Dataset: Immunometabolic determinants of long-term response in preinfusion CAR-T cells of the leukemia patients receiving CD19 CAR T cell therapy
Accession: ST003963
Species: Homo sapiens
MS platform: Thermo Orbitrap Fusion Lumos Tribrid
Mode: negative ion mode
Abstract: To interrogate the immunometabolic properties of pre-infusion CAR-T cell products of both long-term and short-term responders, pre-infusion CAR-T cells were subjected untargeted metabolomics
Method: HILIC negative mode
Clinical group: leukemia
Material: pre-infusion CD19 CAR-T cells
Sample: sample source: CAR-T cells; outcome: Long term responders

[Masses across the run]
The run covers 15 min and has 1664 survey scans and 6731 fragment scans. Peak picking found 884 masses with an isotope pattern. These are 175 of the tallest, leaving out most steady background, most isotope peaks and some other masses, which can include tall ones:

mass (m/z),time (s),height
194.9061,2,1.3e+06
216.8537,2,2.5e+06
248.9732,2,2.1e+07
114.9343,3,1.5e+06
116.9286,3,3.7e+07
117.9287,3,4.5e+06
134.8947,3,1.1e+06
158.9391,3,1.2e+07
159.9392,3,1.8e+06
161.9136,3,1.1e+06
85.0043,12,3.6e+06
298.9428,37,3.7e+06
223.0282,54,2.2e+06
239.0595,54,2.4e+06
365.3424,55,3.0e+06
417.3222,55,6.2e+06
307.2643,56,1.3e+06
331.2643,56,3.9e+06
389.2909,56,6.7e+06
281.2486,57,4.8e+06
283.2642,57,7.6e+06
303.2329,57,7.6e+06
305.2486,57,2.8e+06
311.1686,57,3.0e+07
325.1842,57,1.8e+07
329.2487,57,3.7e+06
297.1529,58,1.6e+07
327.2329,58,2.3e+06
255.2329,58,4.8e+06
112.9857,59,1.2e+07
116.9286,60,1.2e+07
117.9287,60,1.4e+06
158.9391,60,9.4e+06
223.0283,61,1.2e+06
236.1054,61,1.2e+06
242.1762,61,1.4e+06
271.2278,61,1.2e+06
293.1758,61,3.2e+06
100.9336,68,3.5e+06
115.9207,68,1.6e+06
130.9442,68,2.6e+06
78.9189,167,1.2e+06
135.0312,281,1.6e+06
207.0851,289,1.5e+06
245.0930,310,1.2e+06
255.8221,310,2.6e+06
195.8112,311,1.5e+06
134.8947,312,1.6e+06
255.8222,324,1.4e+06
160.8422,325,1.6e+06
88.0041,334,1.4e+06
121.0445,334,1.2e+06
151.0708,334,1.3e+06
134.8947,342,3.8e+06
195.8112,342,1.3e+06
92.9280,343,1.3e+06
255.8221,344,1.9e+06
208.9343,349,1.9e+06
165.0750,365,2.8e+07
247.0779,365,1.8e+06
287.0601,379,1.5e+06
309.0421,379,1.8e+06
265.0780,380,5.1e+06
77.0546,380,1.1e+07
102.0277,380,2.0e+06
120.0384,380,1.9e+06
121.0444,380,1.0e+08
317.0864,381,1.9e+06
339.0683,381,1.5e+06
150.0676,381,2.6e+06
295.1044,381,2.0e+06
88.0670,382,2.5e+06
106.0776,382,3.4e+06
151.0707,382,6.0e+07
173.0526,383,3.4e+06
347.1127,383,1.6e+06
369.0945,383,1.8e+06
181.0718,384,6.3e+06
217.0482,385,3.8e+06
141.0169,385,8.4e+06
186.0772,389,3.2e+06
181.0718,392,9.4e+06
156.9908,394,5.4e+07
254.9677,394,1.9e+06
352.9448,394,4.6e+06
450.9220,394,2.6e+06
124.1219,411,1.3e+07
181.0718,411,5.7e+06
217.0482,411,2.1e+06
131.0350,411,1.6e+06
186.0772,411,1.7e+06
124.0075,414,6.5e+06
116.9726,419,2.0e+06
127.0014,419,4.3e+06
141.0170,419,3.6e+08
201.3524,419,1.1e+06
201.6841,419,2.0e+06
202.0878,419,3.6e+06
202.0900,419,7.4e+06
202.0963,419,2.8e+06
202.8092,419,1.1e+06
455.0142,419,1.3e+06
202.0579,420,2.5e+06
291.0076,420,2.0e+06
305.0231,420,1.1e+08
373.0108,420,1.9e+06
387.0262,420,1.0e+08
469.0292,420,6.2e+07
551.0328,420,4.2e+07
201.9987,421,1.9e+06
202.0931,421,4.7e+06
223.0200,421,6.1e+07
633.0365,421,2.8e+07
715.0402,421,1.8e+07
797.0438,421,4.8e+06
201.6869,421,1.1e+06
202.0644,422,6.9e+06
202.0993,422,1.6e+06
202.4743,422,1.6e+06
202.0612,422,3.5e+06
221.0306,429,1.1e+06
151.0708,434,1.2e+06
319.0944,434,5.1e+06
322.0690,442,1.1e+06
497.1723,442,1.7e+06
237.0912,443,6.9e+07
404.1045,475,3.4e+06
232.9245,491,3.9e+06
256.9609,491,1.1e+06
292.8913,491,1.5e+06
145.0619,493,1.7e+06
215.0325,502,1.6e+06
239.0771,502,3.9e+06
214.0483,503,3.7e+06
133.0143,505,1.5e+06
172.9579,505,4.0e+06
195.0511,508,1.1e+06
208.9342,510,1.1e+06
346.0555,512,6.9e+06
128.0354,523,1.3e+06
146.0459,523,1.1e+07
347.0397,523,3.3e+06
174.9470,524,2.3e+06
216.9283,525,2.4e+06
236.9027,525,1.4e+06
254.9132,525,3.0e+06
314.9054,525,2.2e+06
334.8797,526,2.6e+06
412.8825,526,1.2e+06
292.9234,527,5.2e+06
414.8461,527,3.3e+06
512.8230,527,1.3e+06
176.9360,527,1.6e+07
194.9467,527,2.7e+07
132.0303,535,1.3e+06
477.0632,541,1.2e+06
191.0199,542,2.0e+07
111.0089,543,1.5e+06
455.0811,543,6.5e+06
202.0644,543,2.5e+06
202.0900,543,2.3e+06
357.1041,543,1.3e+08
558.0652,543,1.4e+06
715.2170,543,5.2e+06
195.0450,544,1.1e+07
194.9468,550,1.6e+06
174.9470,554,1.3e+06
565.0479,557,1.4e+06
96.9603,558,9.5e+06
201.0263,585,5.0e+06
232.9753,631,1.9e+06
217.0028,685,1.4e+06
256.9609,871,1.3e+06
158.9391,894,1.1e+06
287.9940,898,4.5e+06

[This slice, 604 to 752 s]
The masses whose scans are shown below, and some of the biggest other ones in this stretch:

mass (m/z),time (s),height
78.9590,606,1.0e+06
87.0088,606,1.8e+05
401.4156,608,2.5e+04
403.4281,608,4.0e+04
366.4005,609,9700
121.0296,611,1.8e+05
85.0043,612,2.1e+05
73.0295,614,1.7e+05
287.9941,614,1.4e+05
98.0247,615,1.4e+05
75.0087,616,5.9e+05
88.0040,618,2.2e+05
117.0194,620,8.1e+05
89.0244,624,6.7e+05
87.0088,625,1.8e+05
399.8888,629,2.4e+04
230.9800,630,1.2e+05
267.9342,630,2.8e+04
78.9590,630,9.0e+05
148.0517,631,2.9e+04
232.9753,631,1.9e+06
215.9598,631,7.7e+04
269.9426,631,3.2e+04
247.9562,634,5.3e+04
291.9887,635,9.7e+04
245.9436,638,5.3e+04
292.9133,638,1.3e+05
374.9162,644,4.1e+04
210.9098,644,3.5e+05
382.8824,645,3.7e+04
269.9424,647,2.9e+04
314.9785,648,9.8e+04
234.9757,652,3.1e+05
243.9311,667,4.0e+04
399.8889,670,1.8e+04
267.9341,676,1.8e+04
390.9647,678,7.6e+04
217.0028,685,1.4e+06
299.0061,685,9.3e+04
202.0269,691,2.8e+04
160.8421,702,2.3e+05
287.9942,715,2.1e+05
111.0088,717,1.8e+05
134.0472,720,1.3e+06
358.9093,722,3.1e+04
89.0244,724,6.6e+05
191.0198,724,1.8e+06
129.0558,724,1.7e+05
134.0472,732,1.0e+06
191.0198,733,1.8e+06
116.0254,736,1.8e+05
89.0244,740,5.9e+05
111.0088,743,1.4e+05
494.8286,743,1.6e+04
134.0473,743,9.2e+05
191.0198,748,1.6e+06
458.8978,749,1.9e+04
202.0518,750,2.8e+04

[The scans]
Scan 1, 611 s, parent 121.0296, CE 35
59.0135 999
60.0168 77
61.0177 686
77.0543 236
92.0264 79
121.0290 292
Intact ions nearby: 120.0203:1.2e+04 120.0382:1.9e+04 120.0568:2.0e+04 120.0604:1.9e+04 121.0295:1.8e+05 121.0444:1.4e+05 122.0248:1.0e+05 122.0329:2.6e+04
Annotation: C7H5O2-; most likely C7H6O2 as [M-H]-. No structure assigned.

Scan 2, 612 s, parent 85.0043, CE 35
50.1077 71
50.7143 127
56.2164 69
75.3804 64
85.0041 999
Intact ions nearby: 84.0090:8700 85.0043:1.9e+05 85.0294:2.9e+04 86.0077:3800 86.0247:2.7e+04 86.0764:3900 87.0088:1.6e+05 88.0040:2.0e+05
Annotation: Ion formula C2HN2O2-; adduct and structure open. A better scan would help confirm this.

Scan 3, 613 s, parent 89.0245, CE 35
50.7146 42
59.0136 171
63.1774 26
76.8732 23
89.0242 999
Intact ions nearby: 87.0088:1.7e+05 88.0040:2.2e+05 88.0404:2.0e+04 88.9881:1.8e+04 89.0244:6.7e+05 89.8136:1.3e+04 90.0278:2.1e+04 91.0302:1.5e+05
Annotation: C3H5O3-; most likely C3H6O3 as [M-H]-. No structure assigned. A better scan would help confirm this.
Candidates for C3H6O3 [M-H]-, with the chance of each:
3-hydroxypropionic acid, O=C(O)CCO 0.32
3-(hydroxymethyl)oxiran-2-ol, OCC1OC1O 0.09
Methoxyacetic acid, COCC(=O)O 0.09
something else 0.50
Fragment ions:
89.0242 = C3H5O3- (precursor)
59.0136 = C2H3O2- (loss of CH2O)

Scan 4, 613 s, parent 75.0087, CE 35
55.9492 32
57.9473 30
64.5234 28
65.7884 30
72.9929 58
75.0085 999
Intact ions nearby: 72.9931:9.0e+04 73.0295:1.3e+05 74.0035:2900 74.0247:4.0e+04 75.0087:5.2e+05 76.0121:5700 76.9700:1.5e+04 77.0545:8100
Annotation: C2H3O3-; most likely C2H4O3 as [M-H]-. No structure assigned.

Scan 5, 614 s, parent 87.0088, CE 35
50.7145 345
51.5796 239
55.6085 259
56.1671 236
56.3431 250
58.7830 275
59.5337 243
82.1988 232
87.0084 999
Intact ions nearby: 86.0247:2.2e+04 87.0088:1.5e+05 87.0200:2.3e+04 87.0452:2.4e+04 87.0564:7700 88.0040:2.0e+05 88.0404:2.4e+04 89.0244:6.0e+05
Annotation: Ion formula C3H3O3-; adduct and structure open. A better scan would help confirm this. Some main peaks are unassigned, so the spectrum may be mixed.

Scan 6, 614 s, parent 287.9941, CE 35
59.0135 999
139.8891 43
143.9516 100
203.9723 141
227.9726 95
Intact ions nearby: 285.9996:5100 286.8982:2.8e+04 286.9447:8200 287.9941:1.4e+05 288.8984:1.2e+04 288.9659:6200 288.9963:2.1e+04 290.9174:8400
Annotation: Fragments with one fitting formula: 59.0135 C2H3O2-. Tentative formulas, best first: C8H8N3O5P2-, score 0.14. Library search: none.

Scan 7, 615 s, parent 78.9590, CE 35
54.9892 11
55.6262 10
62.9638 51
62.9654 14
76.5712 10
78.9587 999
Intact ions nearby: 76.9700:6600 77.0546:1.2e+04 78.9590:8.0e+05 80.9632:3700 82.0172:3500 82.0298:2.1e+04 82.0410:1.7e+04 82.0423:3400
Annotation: Ion formula probably CClO2-. A better scan would help confirm this.

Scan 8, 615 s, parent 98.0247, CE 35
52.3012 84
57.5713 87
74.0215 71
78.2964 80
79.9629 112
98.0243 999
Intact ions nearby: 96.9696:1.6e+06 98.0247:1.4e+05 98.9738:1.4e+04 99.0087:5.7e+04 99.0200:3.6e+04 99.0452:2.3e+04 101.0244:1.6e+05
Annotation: Ion formula C4H4NO2-; adduct and structure open. A better scan would help confirm this.

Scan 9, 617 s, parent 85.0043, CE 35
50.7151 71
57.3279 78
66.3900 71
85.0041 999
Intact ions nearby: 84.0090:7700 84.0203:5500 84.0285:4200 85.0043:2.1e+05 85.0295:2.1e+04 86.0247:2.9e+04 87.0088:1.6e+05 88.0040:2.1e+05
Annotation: Ion formula C2HN2O2-; adduct and structure open. A better scan would help confirm this.

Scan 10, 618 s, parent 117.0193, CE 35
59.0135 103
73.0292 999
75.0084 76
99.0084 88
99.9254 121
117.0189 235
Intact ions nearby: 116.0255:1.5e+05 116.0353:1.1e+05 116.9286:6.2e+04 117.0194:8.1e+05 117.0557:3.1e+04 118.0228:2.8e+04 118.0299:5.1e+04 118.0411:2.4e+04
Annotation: Tentatively Succinic acid, O=C(O)CCC(=O)O (C4H6O4, [M-H]-).
Candidates for C4H6O4 [M-H]-, with the chance of each:
Succinic acid, O=C(O)CCC(=O)O 0.63
something else 0.37
Fragment ions:
117.0189 = C4H5O4- (precursor)
99.0084 = C4H3O3- (loss of H2O)
75.0084 = C2H3O3- (loss of C2H2O)
73.0292 = C3H5O2- (loss of CO2)
59.0135 = C2H3O2- (loss of C2H2O2)

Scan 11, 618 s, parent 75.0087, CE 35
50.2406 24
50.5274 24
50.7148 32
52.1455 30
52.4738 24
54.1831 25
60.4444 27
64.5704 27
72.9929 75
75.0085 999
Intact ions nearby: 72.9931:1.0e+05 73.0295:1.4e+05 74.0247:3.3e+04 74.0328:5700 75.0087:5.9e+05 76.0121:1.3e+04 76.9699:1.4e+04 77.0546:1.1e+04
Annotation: Ion formula C2H3O3-; adduct and structure open. A better scan would help confirm this.

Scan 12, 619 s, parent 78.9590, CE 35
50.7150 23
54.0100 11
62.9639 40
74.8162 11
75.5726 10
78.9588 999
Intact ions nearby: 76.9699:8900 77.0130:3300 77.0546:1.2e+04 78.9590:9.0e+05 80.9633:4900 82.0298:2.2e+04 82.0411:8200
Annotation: Ion formula probably CClO2-. A better scan would help confirm this.

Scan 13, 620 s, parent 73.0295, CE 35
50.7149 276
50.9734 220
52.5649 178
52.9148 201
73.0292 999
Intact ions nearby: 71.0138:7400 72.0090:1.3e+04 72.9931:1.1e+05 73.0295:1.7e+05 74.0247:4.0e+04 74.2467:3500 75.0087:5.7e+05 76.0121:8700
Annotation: Ion formula C3H5O2-; adduct and structure open. May be an in-source fragment.

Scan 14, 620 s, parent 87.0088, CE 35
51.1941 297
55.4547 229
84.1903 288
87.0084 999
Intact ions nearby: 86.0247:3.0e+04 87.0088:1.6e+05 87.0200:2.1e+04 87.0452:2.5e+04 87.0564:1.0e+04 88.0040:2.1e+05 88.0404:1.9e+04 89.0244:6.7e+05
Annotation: Ion formula C3H3O3-; adduct and structure open. A better scan would help confirm this.

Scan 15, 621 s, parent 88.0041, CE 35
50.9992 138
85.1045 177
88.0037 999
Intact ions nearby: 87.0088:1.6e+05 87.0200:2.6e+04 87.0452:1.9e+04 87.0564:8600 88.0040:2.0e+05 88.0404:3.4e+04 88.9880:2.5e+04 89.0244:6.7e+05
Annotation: Ion formula C2H2NO3-; adduct and structure open. A better scan would help confirm this.

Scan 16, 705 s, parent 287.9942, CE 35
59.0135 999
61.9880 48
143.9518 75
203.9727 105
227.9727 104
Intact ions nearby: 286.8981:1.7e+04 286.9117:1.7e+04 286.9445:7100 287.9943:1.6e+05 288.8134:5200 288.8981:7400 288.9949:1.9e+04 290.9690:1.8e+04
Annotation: Precursor loses C2H4O2 to 227.9727. Fragments with one fitting formula: 59.0135 C2H3O2-. Tentative formulas, best first: C8H8N3O5P2-, score 0.20. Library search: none.

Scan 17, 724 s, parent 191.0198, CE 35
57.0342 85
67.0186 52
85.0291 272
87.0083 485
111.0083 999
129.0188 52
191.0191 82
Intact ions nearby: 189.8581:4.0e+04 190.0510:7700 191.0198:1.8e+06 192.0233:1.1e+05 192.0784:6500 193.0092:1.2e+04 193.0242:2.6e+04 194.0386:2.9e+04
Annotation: Neutral formula C6H8O7 ([M-H]-); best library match Citric acid, SMILES O=C(O)CC(O)(CC(=O)O)C(=O)O. Isomers are not excluded.
Fragment ions:
191.0191 = C6H7O7- (precursor)
129.0188 = C5H5O4- (loss of CH2O3)
111.0083 = C5H3O3- (loss of CH4O4)
87.0083 = C3H3O3- (loss of C3H4O4)
85.0291 = C4H5O2- (loss of C2H2O5)
67.0186 = C4H3O- (loss of C2H4O6)
57.0342 = C3H5O- (loss of C3H2O6)

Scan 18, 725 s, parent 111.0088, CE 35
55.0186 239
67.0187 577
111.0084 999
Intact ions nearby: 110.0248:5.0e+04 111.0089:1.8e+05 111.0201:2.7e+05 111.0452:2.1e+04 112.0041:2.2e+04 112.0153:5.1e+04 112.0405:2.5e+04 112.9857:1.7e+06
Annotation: C5H3O3-; most likely C5H4O3 as [M-H]-. No structure assigned.
Candidates for C5H4O3 [M-H]-, with the chance of each:
5-hydroxyfuran-2-carbaldehyde, O=Cc1ccc(O)o1 0.18
5-hydroxypyran-2-one, O=c1ccc(O)co1 0.07
4-hydroxy-5-methylidenefuran-2-one, C=C1OC(=O)C=C1O 0.05
3-hydroxy-2H-pyran-2-one, O=c1occcc1O 0.04
3-Furoic acid, O=C(O)c1ccoc1 0.04
something else 0.62
Fragment ions:
111.0084 = C5H3O3- (precursor)
67.0187 = C4H3O- (loss of CO2)
55.0186 = C3H3O- (loss of C2O2)

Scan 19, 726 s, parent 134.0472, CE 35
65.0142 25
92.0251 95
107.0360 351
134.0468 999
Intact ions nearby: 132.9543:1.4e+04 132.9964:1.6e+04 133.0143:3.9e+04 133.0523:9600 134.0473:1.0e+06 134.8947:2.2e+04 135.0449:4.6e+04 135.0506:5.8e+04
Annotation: Putatively Adenine (C5H5N5, [M-H]-): Nc1ncnc2[nH]cnc12.
Fragment ions:
134.0468 = C5H4N5- (precursor)
107.0360 = C4H3N4- (loss of HCN)
92.0251 = C4H2N3- (loss of CH2N2)
65.0142 = C3HN2- (loss of C2H3N3)

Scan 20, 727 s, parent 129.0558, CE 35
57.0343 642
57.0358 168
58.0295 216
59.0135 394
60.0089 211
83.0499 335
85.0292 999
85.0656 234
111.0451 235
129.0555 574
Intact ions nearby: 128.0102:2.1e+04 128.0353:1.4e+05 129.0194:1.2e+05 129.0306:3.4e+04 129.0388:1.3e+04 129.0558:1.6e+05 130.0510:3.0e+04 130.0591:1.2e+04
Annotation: Ion formula C6H9O3-; adduct and structure open.
Fragment ions:
129.0555 = C6H9O3- (precursor)
111.0451 = C6H7O2- (loss of H2O)
85.0656 = C5H9O- (loss of CO2)
85.0292 = C4H5O2- (loss of C2H4O)
83.0499 = C5H7O- (loss of CH2O2)
59.0135 = C2H3O2- (loss of C4H6O)
57.0343 = C3H5O- (loss of C3H4O2)

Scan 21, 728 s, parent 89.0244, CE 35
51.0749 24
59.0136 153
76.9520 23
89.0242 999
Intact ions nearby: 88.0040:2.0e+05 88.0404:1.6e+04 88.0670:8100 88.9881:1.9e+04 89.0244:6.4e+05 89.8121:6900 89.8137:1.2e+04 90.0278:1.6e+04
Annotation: C3H5O3-; most likely C3H6O3 as [M-H]-. No structure assigned.
Candidates for C3H6O3 [M-H]-, with the chance of each:
3-hydroxypropionic acid, O=C(O)CCO 0.36
Methoxyacetic acid, COCC(=O)O 0.15
3-(hydroxymethyl)oxiran-2-ol, OCC1OC1O 0.09
something else 0.40
Fragment ions:
89.0242 = C3H5O3- (precursor)
59.0136 = C2H3O2- (loss of CH2O)

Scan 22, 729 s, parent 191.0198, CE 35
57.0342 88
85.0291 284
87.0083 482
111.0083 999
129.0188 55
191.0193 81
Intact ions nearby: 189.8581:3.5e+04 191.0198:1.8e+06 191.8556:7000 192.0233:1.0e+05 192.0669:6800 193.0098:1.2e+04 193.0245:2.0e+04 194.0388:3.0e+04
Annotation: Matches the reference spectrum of Citric acid. Formula C6H8O7, ion [M-H]-, structure O=C(O)CC(O)(CC(=O)O)C(=O)O. A positional isomer or stereoisomer could give the same spectrum.
Fragment ions:
191.0193 = C6H7O7- (precursor)
129.0188 = C5H5O4- (loss of CH2O3)
111.0083 = C5H3O3- (loss of CH4O4)
87.0083 = C3H3O3- (loss of C3H4O4)
85.0291 = C4H5O2- (loss of C2H2O5)
57.0342 = C3H5O- (loss of C3H2O6)

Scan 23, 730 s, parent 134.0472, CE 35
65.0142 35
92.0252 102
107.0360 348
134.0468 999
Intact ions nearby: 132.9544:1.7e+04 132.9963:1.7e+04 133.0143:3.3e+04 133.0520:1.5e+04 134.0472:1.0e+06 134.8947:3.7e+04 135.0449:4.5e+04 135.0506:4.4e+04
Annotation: C5H5N5, seen as [M-H]-; assigned to Adenine, Nc1nc[nH]c2ncnc1-2.
Candidates for C5H5N5 [M-H]-, with the chance of each:
Adenine, Nc1nc[nH]c2ncnc1-2 0.95
something else 0.05
Fragment ions:
134.0468 = C5H4N5- (precursor)
107.0360 = C4H3N4- (loss of HCN)
92.0252 = C4H2N3- (loss of CH2N2)
65.0142 = C3HN2- (loss of C2H3N3)

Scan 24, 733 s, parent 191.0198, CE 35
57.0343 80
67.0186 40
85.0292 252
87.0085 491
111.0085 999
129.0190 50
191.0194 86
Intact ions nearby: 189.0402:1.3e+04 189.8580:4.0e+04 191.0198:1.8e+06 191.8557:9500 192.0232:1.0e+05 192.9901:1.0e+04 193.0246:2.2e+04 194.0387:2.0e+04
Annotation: C6H8O7, seen as [M-H]-. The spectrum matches Citric acid, C(=O)(O)CC(O)(CC(=O)O)C(=O)O (MSI level 2). Regioisomers cannot be ruled out by MS2.
Fragment ions:
191.0194 = C6H7O7- (precursor)
129.0190 = C5H5O4- (loss of CH2O3)
111.0085 = C5H3O3- (loss of CH4O4)
87.0085 = C3H3O3- (loss of C3H4O4)
85.0292 = C4H5O2- (loss of C2H2O5)
67.0186 = C4H3O- (loss of C2H4O6)
57.0343 = C3H5O- (loss of C3H2O6)

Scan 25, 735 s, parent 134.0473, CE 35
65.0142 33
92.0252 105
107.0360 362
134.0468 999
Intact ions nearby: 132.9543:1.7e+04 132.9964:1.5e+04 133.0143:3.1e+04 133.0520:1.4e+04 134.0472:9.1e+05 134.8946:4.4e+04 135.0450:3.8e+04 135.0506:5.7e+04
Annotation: C5H5N5, seen as [M-H]-; assigned to Adenine, Nc1nc[nH]c2ncnc1-2.
Candidates for C5H5N5 [M-H]-, with the chance of each:
Adenine, Nc1nc[nH]c2ncnc1-2 0.95
something else 0.05
Fragment ions:
134.0468 = C5H4N5- (precursor)
107.0360 = C4H3N4- (loss of HCN)
92.0252 = C4H2N3- (loss of CH2N2)
65.0142 = C3HN2- (loss of C2H3N3)

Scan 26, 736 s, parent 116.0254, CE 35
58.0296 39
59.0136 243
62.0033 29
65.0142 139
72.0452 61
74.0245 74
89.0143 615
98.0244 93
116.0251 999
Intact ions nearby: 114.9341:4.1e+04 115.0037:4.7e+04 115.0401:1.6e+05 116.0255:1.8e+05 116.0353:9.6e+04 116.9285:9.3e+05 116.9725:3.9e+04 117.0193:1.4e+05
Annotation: C6H2N3-; most likely C6H3N3 as [M-H]-. No structure assigned.
Candidates for C6H3N3 [M-H]-, with the chance of each:
prop-2-ene-1,1,3-tricarbonitrile, N#CC=CC(C#N)C#N 0.18
1H-pyrrole-3,4-dicarbonitrile, N#Cc1c[nH]cc1C#N 0.11
1H-pyrrole-2,4-dicarbonitrile, N#Cc1c[nH]c(C#N)c1 0.03
something else 0.68
Fragment ions:
116.0251 = C6H2N3- (precursor)
62.0033 = C4N- (loss of C2H2N2)

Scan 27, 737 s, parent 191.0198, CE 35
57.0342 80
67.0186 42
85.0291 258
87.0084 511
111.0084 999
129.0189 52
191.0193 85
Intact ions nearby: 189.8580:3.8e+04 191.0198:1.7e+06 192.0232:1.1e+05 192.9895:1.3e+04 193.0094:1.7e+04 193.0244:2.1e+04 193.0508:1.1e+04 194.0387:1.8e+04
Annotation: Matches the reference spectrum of Citric acid. Formula C6H8O7, ion [M-H]-, structure O=C(O)CC(O)(CC(=O)O)C(=O)O. A positional isomer or stereoisomer could give the same spectrum. Compound class: Organic acids and derivatives / Carboxylic acids and derivatives.
Fragment ions:
191.0193 = C6H7O7- (precursor)
129.0189 = C5H5O4- (loss of CH2O3)
111.0084 = C5H3O3- (loss of CH4O4)
87.0084 = C3H3O3- (loss of C3H4O4)
85.0291 = C4H5O2- (loss of C2H2O5)
67.0186 = C4H3O- (loss of C2H4O6)
57.0342 = C3H5O- (loss of C3H2O6)

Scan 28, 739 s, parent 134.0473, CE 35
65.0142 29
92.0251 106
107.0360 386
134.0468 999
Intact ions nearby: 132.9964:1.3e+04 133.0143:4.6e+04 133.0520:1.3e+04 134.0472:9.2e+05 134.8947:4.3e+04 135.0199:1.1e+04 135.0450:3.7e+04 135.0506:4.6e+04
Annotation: [M-H]-, C5H5N5, Nc1ncnc2[nH]cnc12, Adenine [level 2] Stereochemistry is not determined.
Fragment ions:
134.0468 = C5H4N5- (precursor)
107.0360 = C4H3N4- (loss of HCN)
92.0251 = C4H2N3- (loss of CH2N2)
65.0142 = C3HN2- (loss of C2H3N3)

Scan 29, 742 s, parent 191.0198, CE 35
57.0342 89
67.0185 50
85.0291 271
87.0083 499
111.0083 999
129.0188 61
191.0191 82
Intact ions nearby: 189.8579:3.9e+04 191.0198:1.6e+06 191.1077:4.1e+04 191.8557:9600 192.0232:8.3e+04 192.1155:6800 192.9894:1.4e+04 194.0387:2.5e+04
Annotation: [M-H]- of Citric acid (C6H8O7); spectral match. C(C(=O)O)C(O)(CC(=O)O)C(=O)O. Belongs to Organic acids and derivatives > Carboxylic acids and derivatives.
Fragment ions:
191.0191 = C6H7O7- (precursor)
129.0188 = C5H5O4- (loss of CH2O3)
111.0083 = C5H3O3- (loss of CH4O4)
87.0083 = C3H3O3- (loss of C3H4O4)
85.0291 = C4H5O2- (loss of C2H2O5)
67.0185 = C4H3O- (loss of C2H4O6)
57.0342 = C3H5O- (loss of C3H2O6)

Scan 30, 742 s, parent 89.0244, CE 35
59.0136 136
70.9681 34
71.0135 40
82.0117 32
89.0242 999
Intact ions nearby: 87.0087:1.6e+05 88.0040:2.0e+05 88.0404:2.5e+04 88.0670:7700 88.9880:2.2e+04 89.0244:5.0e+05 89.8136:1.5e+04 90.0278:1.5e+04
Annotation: C3H5O3-; most likely C3H6O3 as [M-H]-. No structure assigned.
Fragment ions:
89.0242 = C3H5O3- (precursor)
71.0135 = C3H3O2- (loss of H2O)
59.0136 = C2H3O2- (loss of CH2O)

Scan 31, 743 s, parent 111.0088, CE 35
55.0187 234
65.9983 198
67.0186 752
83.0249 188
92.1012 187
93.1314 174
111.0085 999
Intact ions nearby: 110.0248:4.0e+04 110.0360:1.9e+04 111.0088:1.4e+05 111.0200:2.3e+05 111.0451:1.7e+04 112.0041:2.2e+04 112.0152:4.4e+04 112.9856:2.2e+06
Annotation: C5H3O3-; most likely C5H4O3 as [M-H]-. No structure assigned. A better scan would help confirm this. The spectrum may be mixed.
Candidates for C5H4O3 [M-H]-, with the chance of each:
3-Furoic acid, O=C(O)c1ccoc1 0.32
5-oxo-2H-furan-3-carbaldehyde, O=CC1=CC(=O)OC1 0.03
Itaconic anhydride, C=C1CC(=O)OC1=O 0.03
something else 0.62
Fragment ions:
111.0085 = C5H3O3- (precursor)
67.0186 = C4H3O- (loss of CO2)
55.0187 = C3H3O- (loss of C2O2)

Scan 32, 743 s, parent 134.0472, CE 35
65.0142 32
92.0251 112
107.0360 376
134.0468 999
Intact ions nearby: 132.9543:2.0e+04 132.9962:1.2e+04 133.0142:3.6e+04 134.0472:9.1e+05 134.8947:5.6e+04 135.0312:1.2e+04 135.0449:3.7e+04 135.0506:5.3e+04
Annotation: C5H5N5, seen as [M-H]-; assigned to Adenine, Nc1nc[nH]c2ncnc1-2.
Candidates for C5H5N5 [M-H]-, with the chance of each:
Adenine, Nc1nc[nH]c2ncnc1-2 0.95
something else 0.05
Fragment ions:
134.0468 = C5H4N5- (precursor)
107.0360 = C4H3N4- (loss of HCN)
92.0251 = C4H2N3- (loss of CH2N2)
65.0142 = C3HN2- (loss of C2H3N3)

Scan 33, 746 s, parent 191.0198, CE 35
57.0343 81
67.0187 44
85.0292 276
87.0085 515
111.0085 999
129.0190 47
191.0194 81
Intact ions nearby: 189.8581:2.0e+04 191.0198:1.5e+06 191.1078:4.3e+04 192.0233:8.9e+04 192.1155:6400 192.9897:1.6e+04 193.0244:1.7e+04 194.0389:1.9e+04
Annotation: [M-H]-, C6H8O7, O=C(O)CC(O)(CC(=O)O)C(=O)O, Citric acid [level 2] Stereochemistry is not determined.
Fragment ions:
191.0194 = C6H7O7- (precursor)
129.0190 = C5H5O4- (loss of CH2O3)
111.0085 = C5H3O3- (loss of CH4O4)
87.0085 = C3H3O3- (loss of C3H4O4)
85.0292 = C4H5O2- (loss of C2H2O5)
67.0187 = C4H3O- (loss of C2H4O6)
57.0343 = C3H5O- (loss of C3H2O6)

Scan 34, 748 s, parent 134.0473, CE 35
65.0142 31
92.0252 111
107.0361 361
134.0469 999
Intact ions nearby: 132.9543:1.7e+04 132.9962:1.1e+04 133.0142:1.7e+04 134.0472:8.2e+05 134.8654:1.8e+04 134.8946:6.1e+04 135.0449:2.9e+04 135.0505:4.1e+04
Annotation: C5H5N5, seen as [M-H]-. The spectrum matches Adenine, Nc1ncnc2[nH]cnc12 (MSI level 2).
Fragment ions:
134.0469 = C5H4N5- (precursor)
107.0361 = C4H3N4- (loss of HCN)
92.0252 = C4H2N3- (loss of CH2N2)
65.0142 = C3HN2- (loss of C2H3N3)

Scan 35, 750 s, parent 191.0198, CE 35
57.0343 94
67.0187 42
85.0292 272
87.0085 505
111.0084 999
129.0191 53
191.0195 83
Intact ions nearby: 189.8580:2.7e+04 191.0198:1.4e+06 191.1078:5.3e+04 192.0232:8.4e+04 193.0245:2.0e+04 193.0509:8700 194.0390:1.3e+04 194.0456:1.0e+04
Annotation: Citric acid, C6H8O7, [M-H]-, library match (level 2). SMILES O=C(O)CC(O)(CC(=O)O)C(=O)O. Class: Organic acids and derivatives > Carboxylic acids and derivatives.
Fragment ions:
191.0195 = C6H7O7- (precursor)
129.0191 = C5H5O4- (loss of CH2O3)
111.0084 = C5H3O3- (loss of CH4O4)
87.0085 = C3H3O3- (loss of C3H4O4)
85.0292 = C4H5O2- (loss of C2H2O5)
67.0187 = C4H3O- (loss of C2H4O6)
57.0343 = C3H5O- (loss of C3H2O6)

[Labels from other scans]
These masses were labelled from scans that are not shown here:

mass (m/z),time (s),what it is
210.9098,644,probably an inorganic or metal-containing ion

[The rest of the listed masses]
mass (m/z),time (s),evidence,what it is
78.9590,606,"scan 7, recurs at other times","tentatively CClO2- (perhaps background, or a peak's tail)"
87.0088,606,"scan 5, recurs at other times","probably C3H3O3- (the spectrum may be mixed) (perhaps background, or a peak's tail)"
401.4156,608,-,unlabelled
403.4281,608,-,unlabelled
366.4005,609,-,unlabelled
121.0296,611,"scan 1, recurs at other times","probably C7H6O2 [M-H]- (perhaps background, or a peak's tail)"
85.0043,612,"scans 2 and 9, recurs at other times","probably C2HN2O2- (perhaps background, or a peak's tail)"
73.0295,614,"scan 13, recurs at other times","probably C3H5O2- (perhaps background, or a peak's tail)"
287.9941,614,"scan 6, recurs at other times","unlabelled (perhaps background, or a peak's tail)"
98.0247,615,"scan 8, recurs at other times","probably C4H4NO2- (perhaps background, or a peak's tail)"
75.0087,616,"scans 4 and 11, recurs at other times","probably C2H4O3 [M-H]- (perhaps background, or a peak's tail)"
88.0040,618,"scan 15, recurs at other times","probably C2H2NO3- (perhaps background, or a peak's tail)"
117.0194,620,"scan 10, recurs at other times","tentatively Succinic acid, C4H6O4 [M-H]- (perhaps background, or a peak's tail)"
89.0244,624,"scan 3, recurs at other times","probably C3H6O3 [M-H]- (perhaps background, or a peak's tail)"
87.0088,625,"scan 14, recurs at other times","probably C3H3O3- (perhaps background, or a peak's tail)"
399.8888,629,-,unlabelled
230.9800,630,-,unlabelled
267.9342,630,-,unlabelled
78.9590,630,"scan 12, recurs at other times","tentatively CClO2- (perhaps background, or a peak's tail)"
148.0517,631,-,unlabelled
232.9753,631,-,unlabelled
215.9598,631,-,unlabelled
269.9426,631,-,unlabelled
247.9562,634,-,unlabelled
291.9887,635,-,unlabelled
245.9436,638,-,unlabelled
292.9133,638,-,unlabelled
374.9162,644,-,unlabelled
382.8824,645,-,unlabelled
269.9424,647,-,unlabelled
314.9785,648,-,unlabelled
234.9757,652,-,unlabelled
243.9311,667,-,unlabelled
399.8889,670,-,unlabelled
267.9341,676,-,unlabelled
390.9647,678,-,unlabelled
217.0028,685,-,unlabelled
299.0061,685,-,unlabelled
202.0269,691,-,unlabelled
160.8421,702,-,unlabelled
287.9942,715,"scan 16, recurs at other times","unlabelled (perhaps background, or a peak's tail)"
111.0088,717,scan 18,probably C5H4O3 [M-H]-
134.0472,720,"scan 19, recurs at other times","putatively Adenine, C5H5N5 [M-H]- (perhaps background, or a peak's tail)"
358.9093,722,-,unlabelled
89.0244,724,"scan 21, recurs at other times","probably C3H6O3 [M-H]- (perhaps background, or a peak's tail)"
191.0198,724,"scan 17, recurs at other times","putatively Citric acid, C6H8O7 [M-H]- (perhaps background, or a peak's tail)"
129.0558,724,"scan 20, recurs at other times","C6H9O3- (perhaps background, or a peak's tail)"
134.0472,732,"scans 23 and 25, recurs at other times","Adenine, C5H5N5 [M-H]- (perhaps background, or a peak's tail)"
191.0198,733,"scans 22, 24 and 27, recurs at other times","putatively Citric acid, C6H8O7 [M-H]- (perhaps background, or a peak's tail)"
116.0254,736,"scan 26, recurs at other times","probably C6H3N3 [M-H]- (perhaps background, or a peak's tail)"
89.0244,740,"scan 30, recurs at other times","probably C3H6O3 [M-H]- (perhaps background, or a peak's tail)"
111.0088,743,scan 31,probably C5H4O3 [M-H]- (the spectrum may be mixed)
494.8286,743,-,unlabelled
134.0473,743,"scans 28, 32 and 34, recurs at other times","putatively Adenine, C5H5N5 [M-H]- (perhaps background, or a peak's tail)"
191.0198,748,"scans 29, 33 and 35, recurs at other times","putatively Citric acid, C6H8O7 [M-H]- (perhaps background, or a peak's tail)"
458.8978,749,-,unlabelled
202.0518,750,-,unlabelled